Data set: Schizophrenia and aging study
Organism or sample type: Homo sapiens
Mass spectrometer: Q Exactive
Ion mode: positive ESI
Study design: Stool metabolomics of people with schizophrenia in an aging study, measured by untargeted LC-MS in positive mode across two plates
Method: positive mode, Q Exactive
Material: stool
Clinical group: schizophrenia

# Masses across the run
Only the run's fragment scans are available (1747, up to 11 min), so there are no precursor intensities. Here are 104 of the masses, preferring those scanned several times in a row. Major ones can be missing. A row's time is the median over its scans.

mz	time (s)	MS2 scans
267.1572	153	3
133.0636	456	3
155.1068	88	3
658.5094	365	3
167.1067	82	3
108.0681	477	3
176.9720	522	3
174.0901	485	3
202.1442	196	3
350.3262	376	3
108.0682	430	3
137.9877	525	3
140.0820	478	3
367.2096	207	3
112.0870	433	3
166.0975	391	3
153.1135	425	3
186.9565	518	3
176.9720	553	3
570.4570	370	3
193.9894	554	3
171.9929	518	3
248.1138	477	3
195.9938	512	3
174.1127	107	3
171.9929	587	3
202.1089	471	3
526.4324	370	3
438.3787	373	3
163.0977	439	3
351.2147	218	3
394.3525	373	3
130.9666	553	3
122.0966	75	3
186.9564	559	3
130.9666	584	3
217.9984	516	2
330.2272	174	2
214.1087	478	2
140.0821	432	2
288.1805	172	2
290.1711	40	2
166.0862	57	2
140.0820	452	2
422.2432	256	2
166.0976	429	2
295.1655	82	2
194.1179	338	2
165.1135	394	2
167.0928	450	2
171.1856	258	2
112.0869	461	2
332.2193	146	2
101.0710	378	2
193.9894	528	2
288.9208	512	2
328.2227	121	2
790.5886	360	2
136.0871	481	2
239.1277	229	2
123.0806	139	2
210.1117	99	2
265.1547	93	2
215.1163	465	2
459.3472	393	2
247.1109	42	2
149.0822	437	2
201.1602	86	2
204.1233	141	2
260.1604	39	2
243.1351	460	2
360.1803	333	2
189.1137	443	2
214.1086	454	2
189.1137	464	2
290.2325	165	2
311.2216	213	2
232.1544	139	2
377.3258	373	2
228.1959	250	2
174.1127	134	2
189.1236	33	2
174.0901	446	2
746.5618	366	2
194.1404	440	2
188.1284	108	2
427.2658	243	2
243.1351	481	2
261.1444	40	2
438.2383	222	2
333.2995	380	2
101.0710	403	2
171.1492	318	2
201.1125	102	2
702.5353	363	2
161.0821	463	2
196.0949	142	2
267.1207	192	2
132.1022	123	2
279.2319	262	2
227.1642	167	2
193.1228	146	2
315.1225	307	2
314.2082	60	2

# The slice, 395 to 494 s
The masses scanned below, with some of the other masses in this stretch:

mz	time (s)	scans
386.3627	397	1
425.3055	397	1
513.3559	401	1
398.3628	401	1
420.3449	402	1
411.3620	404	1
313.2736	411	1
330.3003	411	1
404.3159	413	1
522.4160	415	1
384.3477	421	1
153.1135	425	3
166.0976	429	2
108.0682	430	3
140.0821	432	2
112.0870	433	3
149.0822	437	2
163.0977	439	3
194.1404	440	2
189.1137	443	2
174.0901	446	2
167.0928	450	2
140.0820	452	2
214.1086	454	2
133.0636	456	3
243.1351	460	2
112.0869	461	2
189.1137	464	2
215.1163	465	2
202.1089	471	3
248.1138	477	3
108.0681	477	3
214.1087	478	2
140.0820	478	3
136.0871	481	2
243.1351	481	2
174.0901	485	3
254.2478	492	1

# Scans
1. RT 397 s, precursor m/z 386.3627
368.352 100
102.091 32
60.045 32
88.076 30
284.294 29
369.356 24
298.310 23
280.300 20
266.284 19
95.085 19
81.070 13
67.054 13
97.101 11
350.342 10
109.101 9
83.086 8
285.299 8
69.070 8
Probably Cer 23:0;O2, C23H47NO3, as [M+H]+.
Fragment ions:
368.352 = C23H46NO2+
350.342 = C23H44NO+
298.310 = C19H40NO+
284.294 = C18H38NO+
280.300 = C19H38N+
266.284 = C18H36N+
109.101 = C8H13+
102.091 = C5H12NO+
97.101 = C7H13+
95.085 = C7H11+
88.076 = C4H10NO+
83.086 = C6H11+
81.070 = C6H9+
69.070 = C5H9+
67.054 = C5H7+
60.045 = C2H6NO+

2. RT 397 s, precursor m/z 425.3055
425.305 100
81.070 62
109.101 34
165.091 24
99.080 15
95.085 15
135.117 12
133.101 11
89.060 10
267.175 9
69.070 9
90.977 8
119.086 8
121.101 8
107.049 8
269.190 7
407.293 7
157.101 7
Composition C28H41O3+; not identified further. Class: Steroids and steroid derivatives.
Fragment ions:
425.305 = precursor
407.293 = C28H39O2+
269.190 = C19H25O+
267.175 = C19H23O+
165.091 = C10H13O2+
157.101 = C12H13+
135.117 = C10H15+
133.101 = C10H13+
121.101 = C9H13+
119.086 = C9H11+
109.101 = C8H13+
107.049 = C7H7O+
99.080 = C6H11O+
95.085 = C7H11+
81.070 = C6H9+
69.070 = C5H9+

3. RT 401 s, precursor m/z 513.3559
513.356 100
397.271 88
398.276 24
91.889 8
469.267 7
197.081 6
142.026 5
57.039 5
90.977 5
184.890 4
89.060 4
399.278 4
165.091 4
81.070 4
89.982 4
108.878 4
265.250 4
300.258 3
Ion formula probably C30H50NaO5+. This ion alone may not settle the call.
Fragment ions:
513.356 = precursor
397.271 = C24H38NaO3+
265.250 = C16H34NaO+
197.081 = C10H13O4+
165.091 = C10H13O2+
81.070 = C6H9+

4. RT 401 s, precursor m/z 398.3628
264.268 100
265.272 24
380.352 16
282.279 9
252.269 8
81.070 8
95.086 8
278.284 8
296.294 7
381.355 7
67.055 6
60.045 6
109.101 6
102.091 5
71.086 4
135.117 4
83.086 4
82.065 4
Probably Cer 24:1;O2, C24H47NO3, as [M+H]+.
Fragment ions:
380.352 = C24H46NO2+
296.294 = C19H38NO+
282.279 = C18H36NO+
278.284 = C19H36N+
264.268 = C18H34N+
252.269 = C17H34N+
109.101 = C8H13+
102.091 = C5H12NO+
95.086 = C7H11+
81.070 = C6H9+
71.086 = C5H11+
67.055 = C5H7+
60.045 = C2H6NO+

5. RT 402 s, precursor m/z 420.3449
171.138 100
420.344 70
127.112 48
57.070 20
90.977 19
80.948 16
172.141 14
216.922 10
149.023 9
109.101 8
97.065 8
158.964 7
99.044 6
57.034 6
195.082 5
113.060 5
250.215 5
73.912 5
Elutes with scan 4, and the two masses fit one molecule, C24H47NO3, as [M+H]+ there and [M+Na]+ here. That would make the ion C24H47NNaO3+.
Fragment ions:
420.344 = precursor
250.215 = C14H29NNaO+
171.138 = C10H19O2+
127.112 = C8H15O+
113.060 = C6H9O2+
109.101 = C8H13+
99.044 = C5H7O2+
97.065 = C6H9O+
57.070 = C4H9+
57.034 = C3H5O+

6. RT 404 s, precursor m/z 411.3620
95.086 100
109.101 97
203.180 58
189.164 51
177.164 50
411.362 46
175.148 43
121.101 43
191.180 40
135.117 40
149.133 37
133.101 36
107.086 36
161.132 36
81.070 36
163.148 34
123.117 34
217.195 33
Level 3: related to the [M+H-H2O]+ ion of Beta-Boswellic acid, CC1CCC2(C)CCC3(C)C(=CCC4C5(C)CCC(O)C(C)(C(=O)O)C5CCC43C)C2C1C, with -CO (-27.9949 Da). Ion formula C29H47O+. The link is tentative.
Fragment ions:
411.362 = precursor
217.195 = C16H25+
203.180 = C15H23+
191.180 = C14H23+
189.164 = C14H21+
177.164 = C13H21+
175.148 = C13H19+
163.148 = C12H19+
161.132 = C12H17+
149.133 = C11H17+
135.117 = C10H15+
133.101 = C10H13+
123.117 = C9H15+
121.101 = C9H13+
109.101 = C8H13+
107.086 = C8H11+
95.086 = C7H11+
81.070 = C6H9+

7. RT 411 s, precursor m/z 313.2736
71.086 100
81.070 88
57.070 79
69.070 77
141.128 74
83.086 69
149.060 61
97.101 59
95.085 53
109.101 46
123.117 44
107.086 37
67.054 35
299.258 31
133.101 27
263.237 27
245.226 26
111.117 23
Composition C19H37O3+; not identified further. Class: Fatty Acyls.
Fragment ions:
299.258 = C18H35O3+
263.237 = C18H31O+
245.226 = C18H29+
141.128 = C9H17O+
133.101 = C10H13+
123.117 = C9H15+
111.117 = C8H15+
109.101 = C8H13+
107.086 = C8H11+
97.101 = C7H13+
95.085 = C7H11+
83.086 = C6H11+
81.070 = C6H9+
71.086 = C5H11+
69.070 = C5H9+
67.054 = C5H7+
57.070 = C4H9+

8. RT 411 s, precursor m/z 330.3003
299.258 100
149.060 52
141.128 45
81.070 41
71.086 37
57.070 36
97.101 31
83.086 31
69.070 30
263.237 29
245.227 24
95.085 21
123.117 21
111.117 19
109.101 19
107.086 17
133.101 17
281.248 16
Composition C19H40NO3+; not identified further.
Fragment ions:
299.258 = C18H35O3+
281.248 = C18H33O2+
263.237 = C18H31O+
245.227 = C18H29+
141.128 = C9H17O+
133.101 = C10H13+
123.117 = C9H15+
111.117 = C8H15+
109.101 = C8H13+
107.086 = C8H11+
97.101 = C7H13+
95.085 = C7H11+
83.086 = C6H11+
81.070 = C6H9+
71.086 = C5H11+
69.070 = C5H9+
57.070 = C4H9+

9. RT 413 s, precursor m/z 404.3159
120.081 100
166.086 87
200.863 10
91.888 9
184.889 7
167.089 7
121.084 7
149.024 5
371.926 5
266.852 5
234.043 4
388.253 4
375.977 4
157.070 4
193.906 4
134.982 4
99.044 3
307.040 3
Ranked ion formulas (unconfirmed): C25H42NO3+ 0.69. Top candidate: [M+H]+ of C25H41NO3. Under C25H42NO3+: assigned ions: 166.086 C9H12NO2+, 149.024 C8H5O3+, 120.081 C8H10N+.

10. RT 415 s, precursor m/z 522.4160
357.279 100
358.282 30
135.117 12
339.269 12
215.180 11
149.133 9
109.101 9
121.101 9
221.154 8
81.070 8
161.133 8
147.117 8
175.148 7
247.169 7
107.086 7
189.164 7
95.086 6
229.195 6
Formula C31H55NO5 ([M+H]+), rings plus double bonds: 5. No structure assigned.
Fragment ions:
247.169 = C16H23O2+
229.195 = C17H25+
221.154 = C14H21O2+
215.180 = C16H23+
189.164 = C14H21+
175.148 = C13H19+
161.133 = C12H17+
149.133 = C11H17+
147.117 = C11H15+
135.117 = C10H15+
121.101 = C9H13+
109.101 = C8H13+
107.086 = C8H11+
95.086 = C7H11+
81.070 = C6H9+

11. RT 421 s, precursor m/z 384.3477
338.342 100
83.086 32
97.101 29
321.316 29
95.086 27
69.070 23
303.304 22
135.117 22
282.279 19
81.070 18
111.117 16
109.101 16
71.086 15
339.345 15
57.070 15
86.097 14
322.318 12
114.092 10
Likely formula C23H45NO3 ([M+H]+, ion C23H46NO3+).
Fragment ions:
338.342 = C22H44NO+
321.316 = C22H41O+
303.304 = C22H39+
282.279 = C18H36NO+
135.117 = C10H15+
114.092 = C6H12NO+
111.117 = C8H15+
109.101 = C8H13+
97.101 = C7H13+
95.086 = C7H11+
86.097 = C5H12N+
83.086 = C6H11+
81.070 = C6H9+
71.086 = C5H11+
69.070 = C5H9+
57.070 = C4H9+
Candidates for C23H45NO3 [M+H]+, with the chance of each:
14% 23-amino-23-oxotricosanoic acid, NC(=O)CCCCCCCCCCCCCCCCCCCCCC(=O)O
86% not listed

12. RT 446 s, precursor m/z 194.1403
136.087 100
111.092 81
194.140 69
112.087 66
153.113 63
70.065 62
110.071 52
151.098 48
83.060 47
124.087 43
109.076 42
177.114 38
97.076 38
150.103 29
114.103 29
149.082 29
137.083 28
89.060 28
Composition C9H16N5+; not identified further.
Fragment ions:
194.140 = precursor
153.113 = C7H13N4+
151.098 = C7H11N4+
150.103 = C8H12N3+
149.082 = C7H9N4+
137.083 = C6H9N4+
136.087 = C7H10N3+
124.087 = C6H10N3+
114.103 = C5H12N3+
112.087 = C5H10N3+
111.092 = C6H11N2+
110.071 = C5H8N3+
109.076 = C6H9N2+
97.076 = C5H9N2+
83.060 = C4H7N2+
70.065 = C4H8N+

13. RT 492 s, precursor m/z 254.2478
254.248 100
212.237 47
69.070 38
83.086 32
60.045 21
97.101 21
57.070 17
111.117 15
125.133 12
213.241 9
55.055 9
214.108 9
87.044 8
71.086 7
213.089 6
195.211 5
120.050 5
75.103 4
Composition C16H32NO+; not identified further.
Fragment ions:
254.248 = precursor
212.237 = C14H30N+
195.211 = C14H27+
125.133 = C9H17+
111.117 = C8H15+
97.101 = C7H13+
83.086 = C6H11+
71.086 = C5H11+
69.070 = C5H9+
60.045 = C2H6NO+
57.070 = C4H9+
55.055 = C4H7+

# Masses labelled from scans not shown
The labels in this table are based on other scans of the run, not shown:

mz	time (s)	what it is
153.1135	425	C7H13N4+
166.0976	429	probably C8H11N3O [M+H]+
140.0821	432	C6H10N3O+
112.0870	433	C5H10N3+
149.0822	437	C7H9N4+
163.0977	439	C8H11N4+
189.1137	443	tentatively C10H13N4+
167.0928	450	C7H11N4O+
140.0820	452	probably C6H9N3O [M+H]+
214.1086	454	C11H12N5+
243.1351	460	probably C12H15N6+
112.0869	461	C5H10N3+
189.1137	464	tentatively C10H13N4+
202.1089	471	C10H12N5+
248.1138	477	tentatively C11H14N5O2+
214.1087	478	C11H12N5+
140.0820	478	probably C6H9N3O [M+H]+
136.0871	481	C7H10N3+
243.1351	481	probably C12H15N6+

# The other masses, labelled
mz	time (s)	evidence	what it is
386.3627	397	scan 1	likely Cer 23:0;O2, C23H47NO3 [M+H]+
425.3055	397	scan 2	C28H41O3+
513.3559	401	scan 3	tentatively C30H50NaO5+
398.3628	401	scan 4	likely Cer 24:1;O2, C24H47NO3 [M+H]+
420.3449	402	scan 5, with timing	probably [M+Na]+ of the molecule that gives 398.3628 (likely Cer 24:1;O2)
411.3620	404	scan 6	C29H47O+
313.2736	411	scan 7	C19H37O3+
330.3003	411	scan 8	C19H40NO3+
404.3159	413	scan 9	unlabelled
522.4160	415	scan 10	probably C31H55NO5 [M+H]+
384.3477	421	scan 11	probably C23H45NO3 [M+H]+
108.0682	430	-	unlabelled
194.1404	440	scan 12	C9H16N5+
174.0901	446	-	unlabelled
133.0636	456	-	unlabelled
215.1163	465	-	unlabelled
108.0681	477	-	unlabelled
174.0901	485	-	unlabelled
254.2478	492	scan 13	C16H32NO+

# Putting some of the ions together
- At 401 s, 2 masses probably come from one molecule, likely Cer 24:1;O2 (C24H47NO3): 398.3628 [M+H]+ and 420.3449 [M+Na]+.